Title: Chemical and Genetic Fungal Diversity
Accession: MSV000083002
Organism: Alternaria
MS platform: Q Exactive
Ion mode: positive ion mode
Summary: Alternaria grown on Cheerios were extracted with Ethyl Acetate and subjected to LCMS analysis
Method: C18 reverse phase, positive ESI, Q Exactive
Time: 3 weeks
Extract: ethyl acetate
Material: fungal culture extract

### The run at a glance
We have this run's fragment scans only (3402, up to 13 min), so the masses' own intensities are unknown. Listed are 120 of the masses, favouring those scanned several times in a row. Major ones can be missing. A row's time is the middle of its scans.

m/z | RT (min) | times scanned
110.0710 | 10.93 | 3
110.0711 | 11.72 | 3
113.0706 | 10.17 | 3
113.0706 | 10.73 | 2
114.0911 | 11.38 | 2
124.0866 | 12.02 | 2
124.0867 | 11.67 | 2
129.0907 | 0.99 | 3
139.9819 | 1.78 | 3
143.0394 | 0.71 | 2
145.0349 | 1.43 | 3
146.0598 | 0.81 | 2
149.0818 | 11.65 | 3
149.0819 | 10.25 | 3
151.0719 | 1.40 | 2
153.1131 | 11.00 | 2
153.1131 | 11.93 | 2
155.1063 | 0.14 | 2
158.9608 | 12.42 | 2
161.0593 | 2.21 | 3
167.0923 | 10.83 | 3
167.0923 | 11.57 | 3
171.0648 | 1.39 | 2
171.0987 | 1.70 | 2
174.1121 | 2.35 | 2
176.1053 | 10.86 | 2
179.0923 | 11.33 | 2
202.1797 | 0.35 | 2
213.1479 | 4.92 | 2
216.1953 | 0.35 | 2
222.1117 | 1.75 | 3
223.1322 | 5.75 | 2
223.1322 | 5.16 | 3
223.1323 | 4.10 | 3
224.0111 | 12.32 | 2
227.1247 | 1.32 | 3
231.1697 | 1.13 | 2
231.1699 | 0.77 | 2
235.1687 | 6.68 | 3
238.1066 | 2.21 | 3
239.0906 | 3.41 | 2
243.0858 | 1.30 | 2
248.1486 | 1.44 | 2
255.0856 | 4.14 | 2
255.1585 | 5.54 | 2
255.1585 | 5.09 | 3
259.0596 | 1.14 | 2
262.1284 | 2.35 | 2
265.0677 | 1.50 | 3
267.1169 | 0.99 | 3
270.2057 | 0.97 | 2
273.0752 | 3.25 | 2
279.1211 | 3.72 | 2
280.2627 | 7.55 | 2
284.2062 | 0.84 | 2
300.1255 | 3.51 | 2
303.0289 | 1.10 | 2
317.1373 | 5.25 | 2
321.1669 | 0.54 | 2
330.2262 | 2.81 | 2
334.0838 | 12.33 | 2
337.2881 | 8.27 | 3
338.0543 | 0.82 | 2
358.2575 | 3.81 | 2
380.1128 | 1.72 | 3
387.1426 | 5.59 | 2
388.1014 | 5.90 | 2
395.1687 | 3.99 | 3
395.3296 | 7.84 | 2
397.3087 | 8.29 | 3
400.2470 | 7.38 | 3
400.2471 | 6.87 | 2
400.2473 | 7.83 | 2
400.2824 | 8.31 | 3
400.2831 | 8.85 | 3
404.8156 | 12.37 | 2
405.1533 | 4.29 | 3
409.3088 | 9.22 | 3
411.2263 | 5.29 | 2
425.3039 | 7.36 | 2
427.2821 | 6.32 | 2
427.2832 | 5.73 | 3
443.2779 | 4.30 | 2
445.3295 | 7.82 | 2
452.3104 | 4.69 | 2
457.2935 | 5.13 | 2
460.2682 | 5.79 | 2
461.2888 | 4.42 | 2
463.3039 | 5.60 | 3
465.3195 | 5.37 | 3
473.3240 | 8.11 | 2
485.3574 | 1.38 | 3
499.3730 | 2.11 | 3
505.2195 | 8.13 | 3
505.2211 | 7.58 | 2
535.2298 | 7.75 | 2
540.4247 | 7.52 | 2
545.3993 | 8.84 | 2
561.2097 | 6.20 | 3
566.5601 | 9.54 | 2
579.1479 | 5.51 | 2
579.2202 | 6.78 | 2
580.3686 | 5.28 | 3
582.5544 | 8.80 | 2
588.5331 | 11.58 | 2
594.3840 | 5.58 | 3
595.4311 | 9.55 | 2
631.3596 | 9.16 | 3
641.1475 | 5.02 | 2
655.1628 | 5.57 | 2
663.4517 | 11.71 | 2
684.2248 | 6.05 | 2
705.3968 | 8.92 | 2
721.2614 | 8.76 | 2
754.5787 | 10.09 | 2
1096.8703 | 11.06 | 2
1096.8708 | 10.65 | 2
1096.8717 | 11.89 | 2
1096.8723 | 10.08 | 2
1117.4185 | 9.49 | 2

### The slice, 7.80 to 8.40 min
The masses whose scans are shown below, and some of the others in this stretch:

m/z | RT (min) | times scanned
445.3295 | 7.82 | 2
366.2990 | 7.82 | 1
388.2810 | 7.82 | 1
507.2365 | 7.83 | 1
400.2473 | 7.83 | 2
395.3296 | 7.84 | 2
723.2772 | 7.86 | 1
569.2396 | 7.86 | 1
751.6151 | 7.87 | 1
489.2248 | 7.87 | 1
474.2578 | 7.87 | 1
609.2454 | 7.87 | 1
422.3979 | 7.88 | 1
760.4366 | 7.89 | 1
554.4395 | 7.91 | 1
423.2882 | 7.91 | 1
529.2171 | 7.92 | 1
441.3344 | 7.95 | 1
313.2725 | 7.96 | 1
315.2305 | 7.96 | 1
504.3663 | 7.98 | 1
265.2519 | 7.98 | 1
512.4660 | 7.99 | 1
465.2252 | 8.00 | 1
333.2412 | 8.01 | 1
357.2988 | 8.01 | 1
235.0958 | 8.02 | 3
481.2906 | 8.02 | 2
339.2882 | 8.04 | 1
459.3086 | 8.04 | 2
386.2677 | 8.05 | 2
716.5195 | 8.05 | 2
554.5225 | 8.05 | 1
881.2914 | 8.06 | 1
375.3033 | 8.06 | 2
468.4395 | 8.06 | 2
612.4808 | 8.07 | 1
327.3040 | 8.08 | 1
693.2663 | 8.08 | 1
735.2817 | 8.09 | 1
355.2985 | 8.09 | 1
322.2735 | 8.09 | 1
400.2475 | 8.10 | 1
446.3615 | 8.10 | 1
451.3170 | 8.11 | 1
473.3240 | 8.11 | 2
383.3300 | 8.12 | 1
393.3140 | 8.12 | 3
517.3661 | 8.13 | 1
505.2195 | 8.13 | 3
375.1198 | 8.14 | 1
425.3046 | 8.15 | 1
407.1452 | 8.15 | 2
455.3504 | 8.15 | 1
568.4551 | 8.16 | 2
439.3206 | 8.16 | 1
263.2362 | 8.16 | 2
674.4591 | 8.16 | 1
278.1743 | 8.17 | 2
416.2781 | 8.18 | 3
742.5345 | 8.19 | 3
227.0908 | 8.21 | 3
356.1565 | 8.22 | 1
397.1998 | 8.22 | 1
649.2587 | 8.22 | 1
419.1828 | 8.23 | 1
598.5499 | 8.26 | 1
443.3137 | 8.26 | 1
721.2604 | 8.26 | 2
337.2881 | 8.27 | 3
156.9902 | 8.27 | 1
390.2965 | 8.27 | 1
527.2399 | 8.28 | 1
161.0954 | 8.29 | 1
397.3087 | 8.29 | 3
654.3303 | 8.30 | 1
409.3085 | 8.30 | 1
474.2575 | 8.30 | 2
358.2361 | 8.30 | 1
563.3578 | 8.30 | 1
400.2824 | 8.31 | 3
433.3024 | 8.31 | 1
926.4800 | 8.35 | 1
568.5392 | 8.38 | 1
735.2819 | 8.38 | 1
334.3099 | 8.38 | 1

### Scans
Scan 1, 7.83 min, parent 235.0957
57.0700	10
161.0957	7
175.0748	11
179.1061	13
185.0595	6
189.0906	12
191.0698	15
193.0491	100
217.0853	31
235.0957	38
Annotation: Ion C13H15O4+, likely [M+H]+ of C13H14O4; structure open.
Peaks:
- m/z 57.0700 C4H9+ (loss of C9H6O4)
- m/z 161.0957 C11H13O+ (loss of C2H2O3)
- m/z 175.0748 C11H11O2+ (loss of C2H4O2)
- m/z 179.1061 C11H15O2+ (loss of C2O2)
- m/z 185.0595 C12H9O2+
- m/z 189.0906 C12H13O2+ (loss of CH2O2)
- m/z 191.0698 C11H11O3+ (loss of C2H4O)
- m/z 193.0491 C10H9O4+ (loss of C3H6)
- m/z 217.0853 C13H13O3+ (loss of H2O)
- m/z 235.0957 C13H15O4+ (precursor)

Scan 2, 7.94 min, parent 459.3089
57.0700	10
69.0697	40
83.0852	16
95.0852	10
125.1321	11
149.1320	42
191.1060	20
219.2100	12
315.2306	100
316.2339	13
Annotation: Composition C28H43O5+; not identified further.
Peaks:
- m/z 57.0700 C4H9+
- m/z 69.0697 C5H9+
- m/z 83.0852 C6H11+
- m/z 95.0852 C7H11+
- m/z 125.1321 C9H17+
- m/z 149.1320 C11H17+
- m/z 191.1060 C12H15O2+
- m/z 219.2100 C16H27+
- m/z 315.2306 C21H31O2+ (loss of C7H12O3)

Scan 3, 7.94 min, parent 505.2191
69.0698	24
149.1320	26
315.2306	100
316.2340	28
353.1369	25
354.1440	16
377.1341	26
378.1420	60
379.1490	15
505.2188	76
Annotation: Low-mass fragments fit 149.1320 C11H17+, 69.0698 C5H9+. No confident formula. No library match.

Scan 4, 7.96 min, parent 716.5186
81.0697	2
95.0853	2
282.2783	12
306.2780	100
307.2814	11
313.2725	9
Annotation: Composition C39H75NO8P+; not identified further. Class: Glycerophospholipids.
Peaks:
- m/z 282.2783 C18H36NO+
- m/z 306.2780 C20H36NO+
- m/z 313.2725 C19H37O3+

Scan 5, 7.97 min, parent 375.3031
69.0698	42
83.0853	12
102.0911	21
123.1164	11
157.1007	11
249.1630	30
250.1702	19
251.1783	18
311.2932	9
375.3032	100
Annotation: Composition C28H39+; not identified further.
Peaks:
- m/z 69.0698 C5H9+
- m/z 83.0853 C6H11+
- m/z 123.1164 C9H15+
- m/z 157.1007 C12H13+
- m/z 249.1630 C19H21+ (loss of C9H18)
- m/z 250.1702 C19H22+•
- m/z 251.1783 C19H23+ (loss of C9H16)
- m/z 375.3032 C28H39+ (precursor)

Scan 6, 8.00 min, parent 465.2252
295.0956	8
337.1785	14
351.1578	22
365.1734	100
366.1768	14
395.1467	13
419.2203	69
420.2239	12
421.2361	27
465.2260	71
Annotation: Best ion formula, uncertain: C28H33O6+.
Peaks:
- m/z 295.0956 C18H15O4+ (loss of C10H18O2)
- m/z 337.1785 C22H25O3+ (loss of C6H8O3)
- m/z 351.1578 C22H23O4+ (loss of C6H10O2)
- m/z 365.1734 C23H25O4+ (loss of C5H8O2)
- m/z 395.1467 C23H23O6+ (loss of C5H10)
- m/z 419.2203 C27H31O4+ (loss of CH2O2)
- m/z 421.2361 C27H33O4+ (loss of CO2)
- m/z 465.2260 C28H33O6+ (precursor)

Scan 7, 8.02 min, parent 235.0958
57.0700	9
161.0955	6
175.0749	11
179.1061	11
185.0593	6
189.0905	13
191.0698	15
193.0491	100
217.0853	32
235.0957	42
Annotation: Ion C13H15O4+, likely [M+H]+ of C13H14O4; structure open.
Peaks:
- m/z 57.0700 C4H9+ (loss of C9H6O4)
- m/z 161.0955 C11H13O+ (loss of C2H2O3)
- m/z 175.0749 C11H11O2+ (loss of C2H4O2)
- m/z 179.1061 C11H15O2+ (loss of C2O2)
- m/z 185.0593 C12H9O2+
- m/z 189.0905 C12H13O2+ (loss of CH2O2)
- m/z 191.0698 C11H11O3+ (loss of C2H4O)
- m/z 193.0491 C10H9O4+ (loss of C3H6)
- m/z 217.0853 C13H13O3+ (loss of H2O)
- m/z 235.0957 C13H15O4+ (precursor)

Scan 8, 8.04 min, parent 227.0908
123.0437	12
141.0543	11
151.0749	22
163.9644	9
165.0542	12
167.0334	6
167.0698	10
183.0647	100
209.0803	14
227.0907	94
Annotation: Ion C11H15O5+, likely [M+H]+ of C11H14O5; structure open.
Peaks:
- m/z 123.0437 C7H7O2+ (loss of C4H8O3)
- m/z 141.0543 C7H9O3+ (loss of C4H6O2)
- m/z 151.0749 C9H11O2+ (loss of C2H4O3)
- m/z 165.0542 C9H9O3+ (loss of C2H6O2)
- m/z 167.0334 C8H7O4+ (loss of C3H8O)
- m/z 167.0698 C9H11O3+ (loss of C2H4O2)
- m/z 183.0647 C9H11O4+ (loss of C2H4O)
- m/z 209.0803 C11H13O4+ (loss of H2O)
- m/z 227.0907 C11H15O5+ (precursor)
Chance of each structure for C11H14O5 [M+H]+:
- pyrenocine B, COc1cc(=O)oc(C)c1C(=O)CC(C)O (0.29)
- Isochlamydosporol, COc1cc(=O)oc2c1C(O)OC(C)C2C (0.06)
- Cc1c(O)c2c(oc1=O)C(C)(O)C(C)OC2 (0.06)
- 1-(3-acetyl-5-methoxyfuran-2-yl)-3-hydroxybutan-1-one, COc1cc(C(C)=O)c(C(=O)CC(C)O)o1 (0.03)
- not listed (0.56)

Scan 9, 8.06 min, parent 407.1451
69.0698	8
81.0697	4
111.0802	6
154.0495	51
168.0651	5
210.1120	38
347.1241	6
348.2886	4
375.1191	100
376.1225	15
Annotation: Mass differences fit CH4O to 375.1191. Low-mass fragments fit 154.0495 C7H8NO3+, 111.0802 C7H11O+, 69.0698 C5H9+. No confident formula. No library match.

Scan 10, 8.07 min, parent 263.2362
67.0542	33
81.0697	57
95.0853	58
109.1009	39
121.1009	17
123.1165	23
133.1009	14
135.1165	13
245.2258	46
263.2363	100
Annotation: Composition C18H31O+; not identified further.
Peaks:
- m/z 67.0542 C5H7+ (loss of C13H24O)
- m/z 81.0697 C6H9+ (loss of C12H22O)
- m/z 95.0853 C7H11+ (loss of C11H20O)
- m/z 109.1009 C8H13+ (loss of C10H18O)
- m/z 121.1009 C9H13+ (loss of C9H18O)
- m/z 123.1165 C9H15+ (loss of C9H16O)
- m/z 133.1009 C10H13+ (loss of C8H18O)
- m/z 135.1165 C10H15+ (loss of C8H16O)
- m/z 245.2258 C18H29+ (loss of H2O)
- m/z 263.2363 C18H31O+ (precursor)

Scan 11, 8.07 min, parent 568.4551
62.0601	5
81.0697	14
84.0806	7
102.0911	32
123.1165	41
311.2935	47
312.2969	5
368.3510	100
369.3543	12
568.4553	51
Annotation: Composition C33H62NO6+; not identified further.
Peaks:
- m/z 62.0601 C2H8NO+
- m/z 81.0697 C6H9+
- m/z 84.0806 C5H10N+
- m/z 102.0911 C5H12NO+
- m/z 123.1165 C9H15+
- m/z 311.2935 C20H39O2+
- m/z 368.3510 C23H46NO2+
- m/z 568.4553 C33H62NO6+ (precursor)

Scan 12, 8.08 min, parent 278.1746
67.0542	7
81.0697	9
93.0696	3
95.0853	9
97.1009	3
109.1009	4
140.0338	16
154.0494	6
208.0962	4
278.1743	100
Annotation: Ion C16H24NO3+, likely [M+H]+ of C16H23NO3; structure open.
Peaks:
- m/z 67.0542 C5H7+
- m/z 81.0697 C6H9+ (loss of C10H15NO3)
- m/z 93.0696 C7H9+ (loss of C9H15NO3)
- m/z 95.0853 C7H11+ (loss of C9H13NO3)
- m/z 97.1009 C7H13+ (loss of C9H11NO3)
- m/z 109.1009 C8H13+ (loss of C8H11NO3)
- m/z 140.0338 C6H6NO3+ (loss of C10H18)
- m/z 154.0494 C7H8NO3+ (loss of C9H16)
- m/z 208.0962 C11H14NO3+ (loss of C5H10)
- m/z 278.1743 C16H24NO3+ (precursor)
Chance of each structure for C16H23NO3 [M+H]+:
- Cordypyridone B, C=CC1(C)CC(C)CC(C)C1c1c(O)ccn(O)c1=O (0.18)
- CC1CC(C)C2c3c(ccn(O)c3=O)OC(C)C2(C)C1 (0.08)
- Asperpyridone A, COn1ccc2c(c1=O)C1C(C)CC(C)CC1C(C)O2 (0.04)
- Hypocrellutin A, CC1CC(C)C2c3c(ccn(O)c3=O)OC(C)(C1)C2C (0.04)
- Methyl pyridoxatin, C=CC1CC(C)CC(C)C1c1c(O)ccn(OC)c1=O (0.03)
- not listed (0.63)

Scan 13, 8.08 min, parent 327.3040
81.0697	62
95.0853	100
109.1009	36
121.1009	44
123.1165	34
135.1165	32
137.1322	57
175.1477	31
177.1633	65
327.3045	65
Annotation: Composition C24H39+; not identified further.
Peaks:
- m/z 81.0697 C6H9+
- m/z 95.0853 C7H11+
- m/z 109.1009 C8H13+
- m/z 121.1009 C9H13+
- m/z 123.1165 C9H15+
- m/z 135.1165 C10H15+ (loss of C14H24)
- m/z 137.1322 C10H17+ (loss of C14H22)
- m/z 175.1477 C13H19+ (loss of C11H20)
- m/z 177.1633 C13H21+ (loss of C11H18)
- m/z 327.3045 C24H39+ (precursor)

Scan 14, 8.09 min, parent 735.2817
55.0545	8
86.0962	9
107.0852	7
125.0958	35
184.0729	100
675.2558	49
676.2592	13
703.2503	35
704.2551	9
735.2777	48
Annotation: Low-mass fragments fit 125.0958 C8H13O+, 107.0852 C8H11+, 86.0962 C5H12N+, 55.0545 C4H7+. No confident formula. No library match.

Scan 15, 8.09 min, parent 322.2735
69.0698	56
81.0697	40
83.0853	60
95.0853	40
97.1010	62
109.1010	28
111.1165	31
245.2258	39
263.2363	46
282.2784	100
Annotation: Composition C20H36NO2+; not identified further.
Peaks:
- m/z 69.0698 C5H9+
- m/z 81.0697 C6H9+
- m/z 83.0853 C6H11+
- m/z 95.0853 C7H11+
- m/z 97.1010 C7H13+
- m/z 109.1010 C8H13+
- m/z 111.1165 C8H15+
- m/z 245.2258 C18H29+ (loss of C2H7NO2)
- m/z 263.2363 C18H31O+ (loss of C2H5NO)

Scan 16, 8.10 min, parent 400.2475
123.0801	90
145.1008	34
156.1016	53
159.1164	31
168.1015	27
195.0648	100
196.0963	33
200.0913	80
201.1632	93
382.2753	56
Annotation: Ion C24H34NO4+, likely [M+H]+ of C24H33NO4; structure open.
Peaks:
- m/z 123.0801 C8H11O+
- m/z 145.1008 C11H13+
- m/z 156.1016 C8H14NO2+
- m/z 159.1164 C12H15+
- m/z 168.1015 C9H14NO2+
- m/z 195.0648 C10H11O4+
- m/z 196.0963 C10H14NO3+
- m/z 200.0913 C9H14NO4+
- m/z 201.1632 C15H21+ (loss of C9H13NO4)

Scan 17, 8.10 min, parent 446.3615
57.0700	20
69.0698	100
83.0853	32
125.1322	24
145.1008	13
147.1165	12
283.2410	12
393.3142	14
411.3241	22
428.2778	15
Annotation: Ion C28H48NO3+, likely [M+NH4]+ of C28H44O3; structure open.
Peaks:
- m/z 57.0700 C4H9+
- m/z 69.0698 C5H9+
- m/z 83.0853 C6H11+
- m/z 125.1322 C9H17+
- m/z 145.1008 C11H13+
- m/z 147.1165 C11H15+
- m/z 283.2410 C21H31+ (loss of C7H17NO3)
- m/z 393.3142 C28H41O+ (loss of 2 H2O + NH3)
- m/z 411.3241 C28H43O2+ (loss of H2O + NH3)

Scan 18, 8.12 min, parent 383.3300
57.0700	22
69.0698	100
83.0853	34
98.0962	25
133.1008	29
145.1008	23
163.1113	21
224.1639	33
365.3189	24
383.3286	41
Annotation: Composition C27H43O+; not identified further.
Peaks:
- m/z 57.0700 C4H9+
- m/z 69.0698 C5H9+
- m/z 83.0853 C6H11+
- m/z 133.1008 C10H13+
- m/z 145.1008 C11H13+
- m/z 163.1113 C11H15O+
- m/z 365.3189 C27H41+ (loss of H2O)
- m/z 383.3286 C27H43O+ (precursor)

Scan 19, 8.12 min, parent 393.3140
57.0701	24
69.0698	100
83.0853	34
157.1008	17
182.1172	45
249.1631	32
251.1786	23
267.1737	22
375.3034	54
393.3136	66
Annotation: Composition C28H41O+; not identified further.
Peaks:
- m/z 57.0701 C4H9+
- m/z 69.0698 C5H9+
- m/z 83.0853 C6H11+
- m/z 157.1008 C12H13+
- m/z 249.1631 C19H21+ (loss of C9H20O)
- m/z 251.1786 C19H23+ (loss of C9H18O)
- m/z 267.1737 C19H23O+ (loss of C9H18)
- m/z 375.3034 C28H39+ (loss of H2O)
- m/z 393.3136 C28H41O+ (precursor)

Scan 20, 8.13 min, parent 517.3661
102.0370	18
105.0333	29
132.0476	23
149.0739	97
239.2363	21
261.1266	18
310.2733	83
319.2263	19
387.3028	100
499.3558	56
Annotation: Ion C27H53N2O5S+, likely [M+H]+ of C27H52N2O5S; structure open.
Peaks:
- m/z 102.0370 C4H8NS+
- m/z 105.0333 C7H5O+
- m/z 132.0476 C5H10NOS+
- m/z 149.0739 C5H13N2OS+
- m/z 239.2363 C16H31O+
- m/z 310.2733 C19H36NO2+
- m/z 387.3028 C21H43N2O2S+ (loss of C6H10O3)
- m/z 499.3558 C27H51N2O4S+ (loss of H2O)
Chance of each structure for C27H52N2O5S [M+H]+:
- CCCCCCCCCCCCCCCC(=O)SCCNC(=O)CCNC(=O)C(O)C(C)(C)CO (in silico) (0.14)
- CC(C)CCCCCCCCCCCCC(=O)SCCNC(=O)CCNC(=O)C(O)C(C)(C)CO (in silico) (0.03)
- not listed (0.83)

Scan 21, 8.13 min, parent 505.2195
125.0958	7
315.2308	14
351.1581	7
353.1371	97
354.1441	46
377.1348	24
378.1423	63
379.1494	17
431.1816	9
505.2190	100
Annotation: Low-mass fragments fit 125.0958 C8H13O+. Formula candidates: C23H38O10P+, score 0.48. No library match.

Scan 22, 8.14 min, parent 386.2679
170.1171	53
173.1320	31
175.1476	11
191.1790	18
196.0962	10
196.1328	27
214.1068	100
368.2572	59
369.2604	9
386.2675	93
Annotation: Ion C24H36NO3+, likely [M+H]+ of C24H35NO3; structure open.
Peaks:
- m/z 170.1171 C9H16NO2+
- m/z 173.1320 C13H17+
- m/z 175.1476 C13H19+
- m/z 191.1790 C14H23+ (loss of C10H13NO3)
- m/z 196.0962 C10H14NO3+ (loss of C14H22)
- m/z 196.1328 C11H18NO2+ (loss of C13H18O)
- m/z 368.2572 C24H34NO2+ (loss of H2O)
- m/z 386.2675 C24H36NO3+ (precursor)

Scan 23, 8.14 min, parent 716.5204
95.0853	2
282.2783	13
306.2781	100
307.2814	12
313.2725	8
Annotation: Composition C39H75NO8P+; not identified further. Class: Glycerophospholipids.
Peaks:
- m/z 282.2783 C18H36NO+
- m/z 306.2781 C20H36NO+
- m/z 313.2725 C19H37O3+

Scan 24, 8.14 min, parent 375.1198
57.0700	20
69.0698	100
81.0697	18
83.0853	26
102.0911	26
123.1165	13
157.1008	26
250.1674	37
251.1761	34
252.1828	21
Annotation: Best ion formula, uncertain: C21H20NaO5+. Another ion of the same compound would help confirm this.
Peaks:
- m/z 57.0700 C4H9+
- m/z 69.0698 C5H9+
- m/z 81.0697 C6H9+
- m/z 83.0853 C6H11+
- m/z 123.1165 C9H15+
- m/z 157.1008 C12H13+

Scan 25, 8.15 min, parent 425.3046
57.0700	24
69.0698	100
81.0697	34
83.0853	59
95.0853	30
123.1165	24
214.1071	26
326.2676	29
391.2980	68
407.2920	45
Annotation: Composition C28H41O3+; not identified further. Class: Steroids and steroid derivatives.
Peaks:
- m/z 57.0700 C4H9+
- m/z 69.0698 C5H9+
- m/z 81.0697 C6H9+
- m/z 83.0853 C6H11+
- m/z 95.0853 C7H11+
- m/z 123.1165 C9H15+
- m/z 407.2920 C28H39O2+ (loss of H2O)

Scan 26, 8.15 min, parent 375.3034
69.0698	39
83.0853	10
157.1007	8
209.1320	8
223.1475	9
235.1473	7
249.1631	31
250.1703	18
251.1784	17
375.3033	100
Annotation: Composition C28H39+; not identified further.
Peaks:
- m/z 69.0698 C5H9+
- m/z 83.0853 C6H11+
- m/z 157.1007 C12H13+
- m/z 209.1320 C16H17+ (loss of C12H22)
- m/z 223.1475 C17H19+ (loss of C11H20)
- m/z 235.1473 C18H19+ (loss of C10H20)
- m/z 249.1631 C19H21+ (loss of C9H18)
- m/z 250.1703 C19H22+•
- m/z 251.1784 C19H23+ (loss of C9H16)
- m/z 375.3033 C28H39+ (precursor)

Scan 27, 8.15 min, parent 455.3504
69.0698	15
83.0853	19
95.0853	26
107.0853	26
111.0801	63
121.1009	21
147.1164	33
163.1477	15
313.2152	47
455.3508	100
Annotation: Composition C30H47O3+; not identified further.
Peaks:
- m/z 69.0698 C5H9+
- m/z 83.0853 C6H11+
- m/z 95.0853 C7H11+
- m/z 107.0853 C8H11+
- m/z 111.0801 C7H11O+
- m/z 121.1009 C9H13+
- m/z 147.1164 C11H15+
- m/z 163.1477 C12H19+
- m/z 313.2152 C21H29O2+ (loss of C9H18O)
- m/z 455.3508 C30H47O3+ (precursor)

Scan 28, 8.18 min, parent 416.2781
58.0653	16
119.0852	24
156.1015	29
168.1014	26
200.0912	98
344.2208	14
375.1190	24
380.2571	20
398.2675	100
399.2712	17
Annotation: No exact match. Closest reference: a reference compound, CCC(C)c1c(O)c(C(=O)C2C3C(C)CC(C)CC3C=CC2C2(C)OC2C)c(O)n1C ([M+H]+ 430.2952), shifted by -14.0157 (-CH2). (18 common, 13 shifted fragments) Formula C25H37NO4, [M+H]+. Probably one CH2 fewer (demethylated form or lower homolog); the site is not known. The formula is firmer than the structure.
Peaks:
- m/z 119.0852 C9H11+
- m/z 156.1015 C8H14NO2+
- m/z 168.1014 C9H14NO2+
- m/z 200.0912 C9H14NO4+
- m/z 344.2208 C21H30NO3+ (loss of C4H8O)
- m/z 380.2571 C25H34NO2+ (loss of 2 H2O)
- m/z 398.2675 C25H36NO3+ (loss of H2O)

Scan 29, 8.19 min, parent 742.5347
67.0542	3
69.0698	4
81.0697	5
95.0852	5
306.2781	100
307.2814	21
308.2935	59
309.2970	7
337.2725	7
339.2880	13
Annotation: Tentatively LNAPE 18:1/N-18:2, CCCCCC=CCC=CCCCCCCCC(=O)NCCOP(=O)(O)OCC(O)COC(=O)CCCCCCCC=CCCCCCCCC or a related isomer (C41H76NO8P, [M+H]+).
Peaks:
- m/z 81.0697 C6H9+
- m/z 95.0852 C7H11+
- m/z 306.2781 C20H36NO+
- m/z 308.2935 C20H38NO+
- m/z 337.2725 C21H37O3+
- m/z 339.2880 C21H39O3+

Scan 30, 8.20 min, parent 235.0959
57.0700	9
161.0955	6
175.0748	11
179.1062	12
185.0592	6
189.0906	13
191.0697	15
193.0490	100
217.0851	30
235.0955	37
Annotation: Ion C13H15O4+, likely [M+H]+ of C13H14O4; structure open.
Peaks:
- m/z 57.0700 C4H9+ (loss of C9H6O4)
- m/z 161.0955 C11H13O+ (loss of C2H2O3)
- m/z 175.0748 C11H11O2+ (loss of C2H4O2)
- m/z 179.1062 C11H15O2+ (loss of C2O2)
- m/z 185.0592 C12H9O2+
- m/z 189.0906 C12H13O2+ (loss of CH2O2)
- m/z 191.0697 C11H11O3+ (loss of C2H4O)
- m/z 193.0490 C10H9O4+ (loss of C3H6)
- m/z 217.0851 C13H13O3+ (loss of H2O)
- m/z 235.0955 C13H15O4+ (precursor)

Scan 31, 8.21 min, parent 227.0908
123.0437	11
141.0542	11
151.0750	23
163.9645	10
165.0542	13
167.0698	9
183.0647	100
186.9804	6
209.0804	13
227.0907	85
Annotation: Ion C11H15O5+, likely [M+H]+ of C11H14O5; structure open.
Peaks:
- m/z 123.0437 C7H7O2+ (loss of C4H8O3)
- m/z 141.0542 C7H9O3+ (loss of C4H6O2)
- m/z 151.0750 C9H11O2+ (loss of C2H4O3)
- m/z 165.0542 C9H9O3+ (loss of C2H6O2)
- m/z 167.0698 C9H11O3+ (loss of C2H4O2)
- m/z 183.0647 C9H11O4+ (loss of C2H4O)
- m/z 209.0804 C11H13O4+ (loss of H2O)
- m/z 227.0907 C11H15O5+ (precursor)
Chance of each structure for C11H14O5 [M+H]+:
- pyrenocine B, COc1cc(=O)oc(C)c1C(=O)CC(C)O (0.29)
- Isochlamydosporol, COc1cc(=O)oc2c1C(O)OC(C)C2C (0.06)
- Cc1c(O)c2c(oc1=O)C(C)(O)C(C)OC2 (0.06)
- 1-(3-acetyl-5-methoxyfuran-2-yl)-3-hydroxybutan-1-one, COc1cc(C(C)=O)c(C(=O)CC(C)O)o1 (0.03)
- not listed (0.56)

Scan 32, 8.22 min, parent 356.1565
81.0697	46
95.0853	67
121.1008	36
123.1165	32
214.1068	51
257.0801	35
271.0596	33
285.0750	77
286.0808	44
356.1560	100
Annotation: Low-mass fragments fit 123.1165 C9H15+, 121.1008 C9H13+, 95.0853 C7H11+, 81.0697 C6H9+. No confident formula. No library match.

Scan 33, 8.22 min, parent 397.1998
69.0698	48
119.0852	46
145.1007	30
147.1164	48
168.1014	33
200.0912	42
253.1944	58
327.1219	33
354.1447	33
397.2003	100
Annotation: Best ion formula, uncertain: C24H29O5+.
Peaks:
- m/z 69.0698 C5H9+
- m/z 119.0852 C9H11+
- m/z 145.1007 C11H13+
- m/z 147.1164 C11H15+
- m/z 253.1944 C19H25+ (loss of C5H4O5)
- m/z 327.1219 C19H19O5+ (loss of C5H10)
- m/z 354.1447 C21H22O5+•
- m/z 397.2003 C24H29O5+ (precursor)

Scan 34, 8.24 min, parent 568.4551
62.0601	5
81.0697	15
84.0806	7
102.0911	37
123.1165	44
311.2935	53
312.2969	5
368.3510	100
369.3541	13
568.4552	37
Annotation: Ion C33H62NO6+, likely [M+H]+ of C33H61NO6; structure open.
Peaks:
- m/z 62.0601 C2H8NO+
- m/z 81.0697 C6H9+
- m/z 84.0806 C5H10N+
- m/z 102.0911 C5H12NO+
- m/z 123.1165 C9H15+
- m/z 311.2935 C20H39O2+
- m/z 368.3510 C23H46NO2+
- m/z 568.4552 C33H62NO6+ (precursor)
Chance of each structure for C33H61NO6 [M+H]+:
- CCCCCCCCCCCCCCCCCC(=O)OCCN1C(C)(C)CC(OC(=O)CCC(=O)O)CC1(C)C (in silico) (0.22)
- not listed (0.78)

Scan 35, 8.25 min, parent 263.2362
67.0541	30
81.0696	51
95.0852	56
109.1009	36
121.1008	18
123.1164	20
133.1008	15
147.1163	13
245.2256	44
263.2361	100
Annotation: Composition C18H31O+; not identified further. Class: Fatty Acyls.
Peaks:
- m/z 67.0541 C5H7+ (loss of C13H24O)
- m/z 81.0696 C6H9+ (loss of C12H22O)
- m/z 95.0852 C7H11+ (loss of C11H20O)
- m/z 109.1009 C8H13+ (loss of C10H18O)
- m/z 121.1008 C9H13+ (loss of C9H18O)
- m/z 123.1164 C9H15+ (loss of C9H16O)
- m/z 133.1008 C10H13+ (loss of C8H18O)
- m/z 147.1163 C11H15+ (loss of C7H16O)
- m/z 245.2256 C18H29+ (loss of H2O)
- m/z 263.2361 C18H31O+ (precursor)

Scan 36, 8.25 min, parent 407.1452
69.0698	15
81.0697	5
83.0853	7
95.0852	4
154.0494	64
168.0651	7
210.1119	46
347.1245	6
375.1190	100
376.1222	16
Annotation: Mass differences fit CH4O to 375.1190. Low-mass fragments fit 168.0651 C8H10NO3+, 154.0494 C7H8NO3+, 83.0853 C6H11+, 69.0698 C5H9+. No confident formula. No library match.

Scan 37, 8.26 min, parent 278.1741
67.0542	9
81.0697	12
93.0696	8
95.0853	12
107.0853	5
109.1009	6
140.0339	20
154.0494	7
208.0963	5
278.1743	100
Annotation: Ion C16H24NO3+, likely [M+H]+ of C16H23NO3; structure open.
Peaks:
- m/z 67.0542 C5H7+
- m/z 81.0697 C6H9+ (loss of C10H15NO3)
- m/z 93.0696 C7H9+ (loss of C9H15NO3)
- m/z 95.0853 C7H11+ (loss of C9H13NO3)
- m/z 107.0853 C8H11+ (loss of C8H13NO3)
- m/z 109.1009 C8H13+ (loss of C8H11NO3)
- m/z 140.0339 C6H6NO3+ (loss of C10H18)
- m/z 154.0494 C7H8NO3+ (loss of C9H16)
- m/z 208.0963 C11H14NO3+ (loss of C5H10)
- m/z 278.1743 C16H24NO3+ (precursor)
Chance of each structure for C16H23NO3 [M+H]+:
- Cordypyridone B, C=CC1(C)CC(C)CC(C)C1c1c(O)ccn(O)c1=O (0.18)
- CC1CC(C)C2c3c(ccn(O)c3=O)OC(C)C2(C)C1 (0.08)
- Asperpyridone A, COn1ccc2c(c1=O)C1C(C)CC(C)CC1C(C)O2 (0.04)
- Hypocrellutin A, CC1CC(C)C2c3c(ccn(O)c3=O)OC(C)(C1)C2C (0.04)
- Methyl pyridoxatin, C=CC1CC(C)CC(C)C1c1c(O)ccn(OC)c1=O (0.03)
- not listed (0.63)

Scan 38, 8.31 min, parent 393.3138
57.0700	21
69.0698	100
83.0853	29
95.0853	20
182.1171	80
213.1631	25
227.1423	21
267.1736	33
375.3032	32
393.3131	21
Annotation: Composition C28H41O+; not identified further.
Peaks:
- m/z 57.0700 C4H9+
- m/z 69.0698 C5H9+
- m/z 83.0853 C6H11+
- m/z 95.0853 C7H11+
- m/z 213.1631 C16H21+ (loss of C12H20O)
- m/z 227.1423 C16H19O+ (loss of C12H22)
- m/z 267.1736 C19H23O+ (loss of C9H18)
- m/z 375.3032 C28H39+ (loss of H2O)
- m/z 393.3131 C28H41O+ (precursor)

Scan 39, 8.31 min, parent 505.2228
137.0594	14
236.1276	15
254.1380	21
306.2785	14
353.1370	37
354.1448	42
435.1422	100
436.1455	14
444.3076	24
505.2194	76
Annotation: Best ion formula, uncertain: C30H33O7+. May be an in-source fragment.
Peaks:
- m/z 137.0594 C8H9O2+
- m/z 353.1370 C21H21O5+ (loss of C9H12O2)
- m/z 354.1448 C21H22O5+•
- m/z 435.1422 C25H23O7+ (loss of C5H10)
- m/z 505.2194 C30H33O7+ (precursor)

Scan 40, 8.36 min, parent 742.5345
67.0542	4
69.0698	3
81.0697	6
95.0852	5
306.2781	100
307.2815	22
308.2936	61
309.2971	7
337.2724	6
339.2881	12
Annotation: Tentatively LNAPE 18:1/N-18:2, CCCCCC=CCC=CCCCCCCCC(=O)NCCOP(=O)(O)OCC(O)COC(=O)CCCCCCCC=CCCCCCCCC or a related isomer (C41H76NO8P, [M+H]+).
Peaks:
- m/z 67.0542 C5H7+
- m/z 81.0697 C6H9+
- m/z 95.0852 C7H11+
- m/z 306.2781 C20H36NO+
- m/z 308.2936 C20H38NO+
- m/z 337.2724 C21H37O3+
- m/z 339.2881 C21H39O3+

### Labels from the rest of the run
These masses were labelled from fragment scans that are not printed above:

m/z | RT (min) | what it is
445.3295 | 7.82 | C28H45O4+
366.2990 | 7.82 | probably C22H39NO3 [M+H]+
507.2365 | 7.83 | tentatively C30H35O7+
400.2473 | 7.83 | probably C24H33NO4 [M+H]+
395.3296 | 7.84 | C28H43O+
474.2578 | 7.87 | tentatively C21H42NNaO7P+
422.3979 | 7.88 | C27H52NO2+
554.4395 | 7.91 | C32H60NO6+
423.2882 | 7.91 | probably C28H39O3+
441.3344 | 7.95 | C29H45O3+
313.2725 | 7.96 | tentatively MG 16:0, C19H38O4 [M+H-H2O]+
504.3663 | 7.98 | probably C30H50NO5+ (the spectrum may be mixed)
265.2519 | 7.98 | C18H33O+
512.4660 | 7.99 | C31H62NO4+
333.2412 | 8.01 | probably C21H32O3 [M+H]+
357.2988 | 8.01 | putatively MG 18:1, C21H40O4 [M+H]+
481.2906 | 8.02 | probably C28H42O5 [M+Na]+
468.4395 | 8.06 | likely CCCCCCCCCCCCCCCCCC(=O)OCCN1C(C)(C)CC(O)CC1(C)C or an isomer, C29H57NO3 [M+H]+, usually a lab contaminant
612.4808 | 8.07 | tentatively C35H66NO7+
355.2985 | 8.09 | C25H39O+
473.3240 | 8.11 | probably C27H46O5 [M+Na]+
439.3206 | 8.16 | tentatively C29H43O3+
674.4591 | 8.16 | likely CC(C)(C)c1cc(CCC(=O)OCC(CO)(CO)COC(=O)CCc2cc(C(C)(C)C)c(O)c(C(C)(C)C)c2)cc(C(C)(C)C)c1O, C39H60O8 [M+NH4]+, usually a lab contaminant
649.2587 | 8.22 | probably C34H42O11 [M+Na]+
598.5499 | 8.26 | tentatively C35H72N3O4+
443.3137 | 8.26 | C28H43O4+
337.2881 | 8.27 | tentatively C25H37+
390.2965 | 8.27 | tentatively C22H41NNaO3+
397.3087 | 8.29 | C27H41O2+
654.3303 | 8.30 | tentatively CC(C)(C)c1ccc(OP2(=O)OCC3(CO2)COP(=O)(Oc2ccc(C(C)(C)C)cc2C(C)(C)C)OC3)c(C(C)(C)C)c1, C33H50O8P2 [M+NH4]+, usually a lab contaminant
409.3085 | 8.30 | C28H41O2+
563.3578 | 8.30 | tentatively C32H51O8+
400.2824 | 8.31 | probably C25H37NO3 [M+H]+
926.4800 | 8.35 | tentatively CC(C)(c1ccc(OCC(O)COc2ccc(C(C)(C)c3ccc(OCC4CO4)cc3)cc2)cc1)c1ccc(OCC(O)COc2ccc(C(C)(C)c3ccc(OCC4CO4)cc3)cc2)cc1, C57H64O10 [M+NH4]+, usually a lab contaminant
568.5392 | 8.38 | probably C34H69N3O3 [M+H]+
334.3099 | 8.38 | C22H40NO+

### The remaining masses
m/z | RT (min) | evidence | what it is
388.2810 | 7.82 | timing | probably [M+Na]+ of the molecule that gives 366.2990 (C22H39NO3)
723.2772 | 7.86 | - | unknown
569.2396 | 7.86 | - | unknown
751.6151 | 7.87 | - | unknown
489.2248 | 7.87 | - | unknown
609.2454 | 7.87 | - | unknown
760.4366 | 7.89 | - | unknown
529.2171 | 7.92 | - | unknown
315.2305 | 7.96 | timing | probably [M+H-H2O]+ of the molecule that gives 333.2412 (C21H32O3)
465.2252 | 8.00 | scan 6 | tentatively C28H33O6+
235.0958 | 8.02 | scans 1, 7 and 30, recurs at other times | probably C13H14O4 [M+H]+ (perhaps background, or a peak's tail)
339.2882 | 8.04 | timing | probably [M+H-H2O]+ of the molecule that gives 357.2988 (putatively MG 18:1)
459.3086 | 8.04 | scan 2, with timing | probably [M+H]+ of the molecule that gives 481.2906 (C28H42O5)
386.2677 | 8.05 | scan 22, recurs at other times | probably C24H35NO3 [M+H]+ (perhaps background, or a peak's tail)
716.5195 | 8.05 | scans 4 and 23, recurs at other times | C39H75NO8P+ (perhaps background, or a peak's tail)
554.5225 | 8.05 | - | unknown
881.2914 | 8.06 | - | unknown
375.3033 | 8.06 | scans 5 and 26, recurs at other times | C28H39+ (perhaps background, or a peak's tail)
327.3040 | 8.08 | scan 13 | C24H39+
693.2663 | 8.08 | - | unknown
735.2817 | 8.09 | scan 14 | unknown
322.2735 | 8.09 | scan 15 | C20H36NO2+
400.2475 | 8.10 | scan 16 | probably C24H33NO4 [M+H]+
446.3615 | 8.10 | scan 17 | probably C28H44O3 [M+NH4]+
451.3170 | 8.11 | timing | probably [M+Na]+ of the molecule that gives 446.3615 (C28H44O3)
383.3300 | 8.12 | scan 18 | C27H43O+
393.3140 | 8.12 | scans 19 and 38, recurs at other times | C28H41O+ (perhaps background, or a peak's tail)
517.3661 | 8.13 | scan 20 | probably C27H52N2O5S [M+H]+
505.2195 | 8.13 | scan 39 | tentatively C30H33O7+
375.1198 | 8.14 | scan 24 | tentatively C21H20NaO5+
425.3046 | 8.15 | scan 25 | C28H41O3+
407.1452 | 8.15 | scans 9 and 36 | unknown
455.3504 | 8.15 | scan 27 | C30H47O3+
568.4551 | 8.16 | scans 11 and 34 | probably C33H61NO6 [M+H]+
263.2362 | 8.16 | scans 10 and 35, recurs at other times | C18H31O+ (perhaps background, or a peak's tail)
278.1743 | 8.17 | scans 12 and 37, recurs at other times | probably C16H23NO3 [M+H]+ (perhaps background, or a peak's tail)
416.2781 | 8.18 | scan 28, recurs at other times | probably C25H37NO4 [M+H]+ (perhaps background, or a peak's tail)
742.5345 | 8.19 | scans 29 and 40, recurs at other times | tentatively LNAPE 18:1/N-18:2 or an isomer, C41H76NO8P [M+H]+ (perhaps background, or a peak's tail)
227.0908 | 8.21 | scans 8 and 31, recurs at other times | probably C11H14O5 [M+H]+ (perhaps background, or a peak's tail)
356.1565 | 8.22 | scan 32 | unknown
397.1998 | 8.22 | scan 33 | tentatively C24H29O5+
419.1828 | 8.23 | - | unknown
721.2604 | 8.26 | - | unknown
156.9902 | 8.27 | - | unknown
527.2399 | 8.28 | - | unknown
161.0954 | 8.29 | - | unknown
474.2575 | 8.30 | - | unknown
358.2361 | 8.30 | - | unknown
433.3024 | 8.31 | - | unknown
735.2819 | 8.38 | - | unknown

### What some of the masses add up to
- At 7.82 min, 2 masses probably come from one molecule, C22H39NO3: 366.2990 [M+H]+ and 388.2810 [M+Na]+.
- At 8.01 min, 2 masses probably come from one molecule, C21H32O3: 333.2412 [M+H]+ and 315.2305 [M+H-H2O]+.
- At 8.01 min, 2 masses probably come from one molecule, putatively MG 18:1 (C21H40O4): 357.2988 [M+H]+ and 339.2882 [M+H-H2O]+.
- At 8.02 min, 2 masses probably come from one molecule, C28H42O5: 481.2906 [M+Na]+ and 459.3086 [M+H]+.
- At 8.10 min, 2 masses probably come from one molecule, C28H44O3: 446.3615 [M+NH4]+ and 451.3170 [M+Na]+.